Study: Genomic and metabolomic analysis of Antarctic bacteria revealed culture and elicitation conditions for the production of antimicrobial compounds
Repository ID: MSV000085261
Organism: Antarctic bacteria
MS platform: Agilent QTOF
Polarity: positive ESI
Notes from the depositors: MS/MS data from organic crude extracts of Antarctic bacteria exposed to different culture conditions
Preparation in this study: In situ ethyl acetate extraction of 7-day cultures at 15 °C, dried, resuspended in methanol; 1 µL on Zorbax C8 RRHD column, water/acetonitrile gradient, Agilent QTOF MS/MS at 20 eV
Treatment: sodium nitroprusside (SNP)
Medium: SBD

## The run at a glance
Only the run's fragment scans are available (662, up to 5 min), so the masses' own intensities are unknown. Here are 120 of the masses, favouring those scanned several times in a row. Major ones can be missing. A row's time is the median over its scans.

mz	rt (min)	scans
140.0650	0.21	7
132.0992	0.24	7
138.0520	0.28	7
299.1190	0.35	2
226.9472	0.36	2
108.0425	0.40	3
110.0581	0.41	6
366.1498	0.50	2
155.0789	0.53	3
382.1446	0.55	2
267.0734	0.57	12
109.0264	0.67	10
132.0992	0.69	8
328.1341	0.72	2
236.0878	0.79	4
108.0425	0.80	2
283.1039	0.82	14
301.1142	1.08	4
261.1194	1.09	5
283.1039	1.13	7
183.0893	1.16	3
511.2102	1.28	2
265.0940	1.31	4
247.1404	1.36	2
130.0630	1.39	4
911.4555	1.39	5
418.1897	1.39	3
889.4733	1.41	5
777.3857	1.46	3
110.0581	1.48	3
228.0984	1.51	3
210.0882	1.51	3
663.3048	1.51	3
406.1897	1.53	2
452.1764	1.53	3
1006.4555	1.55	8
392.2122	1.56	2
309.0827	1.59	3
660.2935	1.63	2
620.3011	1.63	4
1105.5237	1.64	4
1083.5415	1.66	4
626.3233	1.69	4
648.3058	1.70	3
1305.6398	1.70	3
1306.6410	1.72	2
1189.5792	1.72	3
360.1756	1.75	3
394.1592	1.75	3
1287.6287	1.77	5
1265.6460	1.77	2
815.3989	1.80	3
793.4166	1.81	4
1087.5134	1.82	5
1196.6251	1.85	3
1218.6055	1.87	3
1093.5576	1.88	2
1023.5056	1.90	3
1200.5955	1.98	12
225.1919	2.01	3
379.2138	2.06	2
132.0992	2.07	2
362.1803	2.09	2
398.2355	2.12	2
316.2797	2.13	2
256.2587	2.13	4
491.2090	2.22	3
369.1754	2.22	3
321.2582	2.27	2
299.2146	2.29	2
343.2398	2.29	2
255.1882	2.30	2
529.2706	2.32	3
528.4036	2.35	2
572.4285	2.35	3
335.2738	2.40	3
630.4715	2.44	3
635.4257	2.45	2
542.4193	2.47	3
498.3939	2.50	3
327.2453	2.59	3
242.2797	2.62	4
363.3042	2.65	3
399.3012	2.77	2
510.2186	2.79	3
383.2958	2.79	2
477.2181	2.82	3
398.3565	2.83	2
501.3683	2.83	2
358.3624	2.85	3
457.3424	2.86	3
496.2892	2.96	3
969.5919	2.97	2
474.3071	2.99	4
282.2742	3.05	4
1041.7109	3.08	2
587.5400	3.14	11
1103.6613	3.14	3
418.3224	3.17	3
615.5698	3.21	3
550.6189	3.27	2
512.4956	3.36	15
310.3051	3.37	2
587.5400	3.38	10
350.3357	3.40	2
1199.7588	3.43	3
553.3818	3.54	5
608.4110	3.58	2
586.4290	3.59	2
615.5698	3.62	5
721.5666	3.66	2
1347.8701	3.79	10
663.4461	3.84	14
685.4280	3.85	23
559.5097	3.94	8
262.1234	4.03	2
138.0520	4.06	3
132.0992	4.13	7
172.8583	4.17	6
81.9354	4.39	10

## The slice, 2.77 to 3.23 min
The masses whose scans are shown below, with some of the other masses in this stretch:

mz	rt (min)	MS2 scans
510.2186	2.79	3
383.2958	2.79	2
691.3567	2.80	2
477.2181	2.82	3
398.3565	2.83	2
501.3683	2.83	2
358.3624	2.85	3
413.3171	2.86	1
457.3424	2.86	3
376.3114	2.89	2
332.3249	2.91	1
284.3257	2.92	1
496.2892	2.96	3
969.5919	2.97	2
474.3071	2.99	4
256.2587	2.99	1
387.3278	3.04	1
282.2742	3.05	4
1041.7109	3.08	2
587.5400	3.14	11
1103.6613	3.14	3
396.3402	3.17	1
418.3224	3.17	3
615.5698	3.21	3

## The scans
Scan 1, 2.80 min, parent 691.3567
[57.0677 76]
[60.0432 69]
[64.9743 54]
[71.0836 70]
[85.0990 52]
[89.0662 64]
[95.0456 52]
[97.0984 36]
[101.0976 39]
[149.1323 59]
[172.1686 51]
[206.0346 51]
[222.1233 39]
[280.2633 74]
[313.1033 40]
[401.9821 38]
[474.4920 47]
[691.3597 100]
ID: Fragments with one fitting formula: 149.1323 C11H17+, 60.0432 C2H6NO+.

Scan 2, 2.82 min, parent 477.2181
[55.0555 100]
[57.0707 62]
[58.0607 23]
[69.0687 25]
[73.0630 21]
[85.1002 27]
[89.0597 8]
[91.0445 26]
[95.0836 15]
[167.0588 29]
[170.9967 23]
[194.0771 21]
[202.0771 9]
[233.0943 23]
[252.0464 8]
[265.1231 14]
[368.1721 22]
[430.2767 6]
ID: Ion C27H34NaO6+, likely [M+Na]+ of C27H34O6; structure open. Confidence 0.82. Class: Benzene and substituted derivatives. A better scan would help confirm this.
Possible structures for C27H34O6 [M+Na]+ (probability):
  0.44 CC(C)C(=O)OCC(C)(C)C(OC(=O)c1ccccc1C(=O)OCc1ccccc1)C(C)C
  0.07 CCCC(=O)OCC(C)(C)C(OC(=O)c1ccccc1C(=O)OCc1ccccc1)C(C)C
  0.49 other
Fragment ions:
  265.1231: C18H17O2+
  85.1002: C6H13+
  73.0630: C4H9O+
  69.0687: C5H9+
  57.0707: C4H9+
  55.0555: C4H7+

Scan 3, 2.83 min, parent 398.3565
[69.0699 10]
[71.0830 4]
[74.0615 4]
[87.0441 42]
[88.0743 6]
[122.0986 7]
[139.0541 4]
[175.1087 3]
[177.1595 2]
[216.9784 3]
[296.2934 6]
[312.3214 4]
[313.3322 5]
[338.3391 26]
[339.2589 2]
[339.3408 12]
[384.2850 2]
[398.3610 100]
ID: Fragments with one fitting formula: 88.0743 C4H10NO+, 87.0441 C4H7O2+, 69.0699 C5H9+.

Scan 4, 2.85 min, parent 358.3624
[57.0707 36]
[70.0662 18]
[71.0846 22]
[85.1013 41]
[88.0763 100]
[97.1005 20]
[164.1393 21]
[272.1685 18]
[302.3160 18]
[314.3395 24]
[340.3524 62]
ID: Mass differences fit H2O to 340.3524. Fragments with one fitting formula: 97.1005 C7H13+, 88.0763 C4H10NO+, 85.1013 C6H13+, 71.0846 C5H11+, 70.0662 C4H8N+, 57.0707 C4H9+.

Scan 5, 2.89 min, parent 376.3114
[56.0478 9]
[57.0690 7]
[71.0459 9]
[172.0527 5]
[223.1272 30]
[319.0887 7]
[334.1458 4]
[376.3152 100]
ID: Fragments with one fitting formula: 57.0690 C4H9+, 56.0478 C3H6N+.

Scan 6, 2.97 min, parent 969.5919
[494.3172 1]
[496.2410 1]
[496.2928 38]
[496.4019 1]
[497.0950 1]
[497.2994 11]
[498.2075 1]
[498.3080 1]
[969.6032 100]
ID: Best ion formula, uncertain: C56H88N2NaO6P2+. This ion alone may not settle the call. Confidence 0.71.

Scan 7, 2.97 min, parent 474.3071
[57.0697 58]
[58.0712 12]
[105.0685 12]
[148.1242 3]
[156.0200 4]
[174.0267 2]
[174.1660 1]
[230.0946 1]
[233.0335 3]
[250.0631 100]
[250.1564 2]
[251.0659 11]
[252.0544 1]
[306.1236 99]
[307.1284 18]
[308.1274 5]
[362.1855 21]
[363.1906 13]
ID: Ion C28H45NO3P+, likely [M+H]+ of C28H44NO3P; structure open. Confidence 0.76. Class: Benzene and substituted derivatives.
Possible structures for C28H44NO3P [M+H]+ (probability):
  0.18 CC(C)(C)c1ccc(OP(N)(=O)Oc2ccc(C(C)(C)C)cc2C(C)(C)C)c(C(C)(C)C)c1 (in silico)
  0.82 other
Fragment ions:
  362.1855: C20H29NO3P+ (C8H16 lost)
  306.1236: C16H21NO3P+ (C12H24 lost)
  105.0685: C8H9+
  57.0697: C4H9+

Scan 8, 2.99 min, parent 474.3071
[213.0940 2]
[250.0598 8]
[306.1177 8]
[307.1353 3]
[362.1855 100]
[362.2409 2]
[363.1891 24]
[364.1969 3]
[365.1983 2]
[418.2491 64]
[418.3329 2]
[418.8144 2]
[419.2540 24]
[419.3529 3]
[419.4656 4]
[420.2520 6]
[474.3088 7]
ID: Best ion formula, uncertain: C28H45NO3P+. Confidence 0.53.
Possible structures for C28H44NO3P [M+H]+ (probability):
  0.13 CC(C)(C)c1ccc(OP(N)(=O)Oc2ccc(C(C)(C)C)cc2C(C)(C)C)c(C(C)(C)C)c1 (in silico)
  0.87 other
Fragment ions:
  474.3088: C28H45NO3P+ (precursor)
  418.2491: C24H37NO3P+ (C4H8 lost)
  362.1855: C20H29NO3P+ (C8H16 lost)
  250.0598: C12H13NO3P+

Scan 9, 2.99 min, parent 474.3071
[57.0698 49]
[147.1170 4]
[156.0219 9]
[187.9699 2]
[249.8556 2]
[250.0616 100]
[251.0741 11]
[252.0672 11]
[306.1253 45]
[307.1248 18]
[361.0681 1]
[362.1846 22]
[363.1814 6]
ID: Ion C28H45NO3P+, likely [M+H]+ of C28H44NO3P; structure open. Confidence 0.75. Class: Benzene and substituted derivatives.
Possible structures for C28H44NO3P [M+H]+ (probability):
  0.18 CC(C)(C)c1ccc(OP(N)(=O)Oc2ccc(C(C)(C)C)cc2C(C)(C)C)c(C(C)(C)C)c1 (in silico)
  0.82 other
Fragment ions:
  362.1846: C20H29NO3P+ (C8H16 lost)
  306.1253: C16H21NO3P+ (C12H24 lost)
  250.0616: C12H13NO3P+
  147.1170: C11H15+
  57.0698: C4H9+

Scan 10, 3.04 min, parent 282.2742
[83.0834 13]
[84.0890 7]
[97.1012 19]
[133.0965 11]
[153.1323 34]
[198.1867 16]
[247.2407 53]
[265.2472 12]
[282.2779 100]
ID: Mass differences fit NH3 to 265.2472.

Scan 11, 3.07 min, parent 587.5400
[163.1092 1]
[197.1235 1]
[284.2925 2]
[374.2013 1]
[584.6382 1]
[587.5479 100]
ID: Tentatively N-[2-(hexadecanoylamino)ethyl]octadecanamide, CCCCCCCCCCCCCCCCCC(=O)NCCNC(=O)CCCCCCCCCCCCCCC or a related isomer (C36H72N2O2, [M+Na]+). This ion alone may not settle the call. Confidence 0.60.
Fragment ions:
  587.5479: C36H72N2NaO2+ (precursor)
  284.2925: C18H38NO+
  197.1235: C8H18N2NaO2+
  163.1092: C9H16NaO+

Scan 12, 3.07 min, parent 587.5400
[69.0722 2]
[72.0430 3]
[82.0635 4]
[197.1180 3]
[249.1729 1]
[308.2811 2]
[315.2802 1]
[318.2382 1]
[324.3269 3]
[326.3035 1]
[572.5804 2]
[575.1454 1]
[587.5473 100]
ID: Best ion formula, uncertain: C36H72N2NaO2+. This ion alone may not settle the call. Confidence 0.63.
Fragment ions:
  587.5473: C36H72N2NaO2+ (precursor)
  326.3035: C20H40NO2+
  324.3269: C21H42NO+
  318.2382: C18H33NNaO2+
  72.0430: C3H6NO+

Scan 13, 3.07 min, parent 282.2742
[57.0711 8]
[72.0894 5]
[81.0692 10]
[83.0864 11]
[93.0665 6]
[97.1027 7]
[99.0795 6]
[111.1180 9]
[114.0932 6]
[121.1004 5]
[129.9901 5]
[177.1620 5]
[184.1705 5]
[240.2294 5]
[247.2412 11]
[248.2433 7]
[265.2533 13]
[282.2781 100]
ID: Mass differences fit C3H6 to 240.2294. Fragments with one fitting formula: 57.0711 C4H9+.

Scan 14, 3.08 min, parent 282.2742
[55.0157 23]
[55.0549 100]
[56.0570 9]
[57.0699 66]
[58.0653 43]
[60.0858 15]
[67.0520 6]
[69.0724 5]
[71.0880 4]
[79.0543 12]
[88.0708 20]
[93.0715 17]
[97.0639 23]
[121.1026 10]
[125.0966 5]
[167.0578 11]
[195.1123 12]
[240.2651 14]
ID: Mass differences fit C2H2O to 240.2651. Fragments with one fitting formula: 79.0543 C6H7+, 58.0653 C3H8N+, 57.0699 C4H9+, 55.0549 C4H7+.

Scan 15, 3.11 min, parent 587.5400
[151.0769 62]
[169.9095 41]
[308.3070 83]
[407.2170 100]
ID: Ion formula C36H72N2NaO2+; adduct and structure open. This ion alone may not settle the call.

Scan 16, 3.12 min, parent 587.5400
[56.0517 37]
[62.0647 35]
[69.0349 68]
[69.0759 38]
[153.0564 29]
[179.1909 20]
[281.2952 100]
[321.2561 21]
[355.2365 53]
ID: Ion formula C36H72N2NaO2+; adduct and structure open. This ion alone may not settle the call.

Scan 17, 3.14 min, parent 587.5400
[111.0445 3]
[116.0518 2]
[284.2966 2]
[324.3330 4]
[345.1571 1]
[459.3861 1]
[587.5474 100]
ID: Ion formula C36H72N2NaO2+; adduct and structure open. This ion alone may not settle the call.

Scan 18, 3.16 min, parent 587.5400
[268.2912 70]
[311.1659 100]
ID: Ion formula C36H72N2NaO2+; adduct and structure open. This ion alone may not settle the call.

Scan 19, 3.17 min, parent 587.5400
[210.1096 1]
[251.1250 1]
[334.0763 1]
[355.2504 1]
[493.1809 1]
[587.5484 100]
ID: Ion formula C36H72N2NaO2+; adduct and structure open. This ion alone may not settle the call.

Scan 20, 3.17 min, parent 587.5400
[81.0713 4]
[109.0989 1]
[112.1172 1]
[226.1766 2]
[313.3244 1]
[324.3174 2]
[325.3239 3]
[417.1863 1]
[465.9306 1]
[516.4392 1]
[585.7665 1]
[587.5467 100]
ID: Ion formula C36H72N2NaO2+; adduct and structure open. This ion alone may not settle the call.

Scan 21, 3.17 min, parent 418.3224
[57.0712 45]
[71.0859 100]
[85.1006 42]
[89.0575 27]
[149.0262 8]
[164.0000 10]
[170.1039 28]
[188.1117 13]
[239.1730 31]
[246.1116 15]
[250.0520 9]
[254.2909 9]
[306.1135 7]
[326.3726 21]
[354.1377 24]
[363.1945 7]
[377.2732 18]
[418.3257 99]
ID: Fragments with one fitting formula: 85.1006 C6H13+, 71.0859 C5H11+, 57.0712 C4H9+.

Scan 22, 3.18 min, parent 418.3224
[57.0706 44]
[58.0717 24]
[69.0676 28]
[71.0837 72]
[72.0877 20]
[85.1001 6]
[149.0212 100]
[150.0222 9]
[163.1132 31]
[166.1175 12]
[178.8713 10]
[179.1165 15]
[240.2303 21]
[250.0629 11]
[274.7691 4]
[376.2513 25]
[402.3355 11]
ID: Fragments with one fitting formula: 85.1001 C6H13+, 71.0837 C5H11+, 57.0706 C4H9+.

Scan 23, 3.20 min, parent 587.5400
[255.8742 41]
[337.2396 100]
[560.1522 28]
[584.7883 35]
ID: Ion formula C36H72N2NaO2+; adduct and structure open. This ion alone may not settle the call.

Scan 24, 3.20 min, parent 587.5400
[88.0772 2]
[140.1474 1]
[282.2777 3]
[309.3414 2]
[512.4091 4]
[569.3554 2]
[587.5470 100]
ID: Ion formula C36H72N2NaO2+; adduct and structure open. This ion alone may not settle the call.

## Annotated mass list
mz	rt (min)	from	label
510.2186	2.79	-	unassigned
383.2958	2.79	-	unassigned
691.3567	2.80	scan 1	unassigned
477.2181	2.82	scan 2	probably C27H34O6 [M+Na]+
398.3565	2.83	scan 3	unassigned
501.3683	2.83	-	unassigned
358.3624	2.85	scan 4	unassigned
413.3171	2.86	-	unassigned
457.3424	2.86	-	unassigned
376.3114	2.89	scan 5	unassigned
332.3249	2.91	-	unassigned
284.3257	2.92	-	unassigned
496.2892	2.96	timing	probably [M+Na]+ of the molecule that gives 474.3071 (C28H44NO3P)
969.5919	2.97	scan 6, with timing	probably [2M+Na]+ of the molecule that gives 474.3071 (C28H44NO3P)
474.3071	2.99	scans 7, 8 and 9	probably C28H44NO3P [M+H]+
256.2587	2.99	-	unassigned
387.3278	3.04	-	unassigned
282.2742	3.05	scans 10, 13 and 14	unassigned
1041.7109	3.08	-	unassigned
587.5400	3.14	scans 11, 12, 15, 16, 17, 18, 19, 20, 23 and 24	tentatively N-[2-(hexadecanoylamino)ethyl]octadecanamide or an isomer, C36H72N2O2 [M+Na]+, usually a lab contaminant
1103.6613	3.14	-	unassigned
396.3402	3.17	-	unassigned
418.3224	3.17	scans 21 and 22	unassigned
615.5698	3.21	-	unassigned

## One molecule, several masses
- At 2.99 min, 3 masses probably come from one molecule, C28H44NO3P: 474.3071 [M+H]+, 496.2892 [M+Na]+ and 969.5919 [2M+Na]+.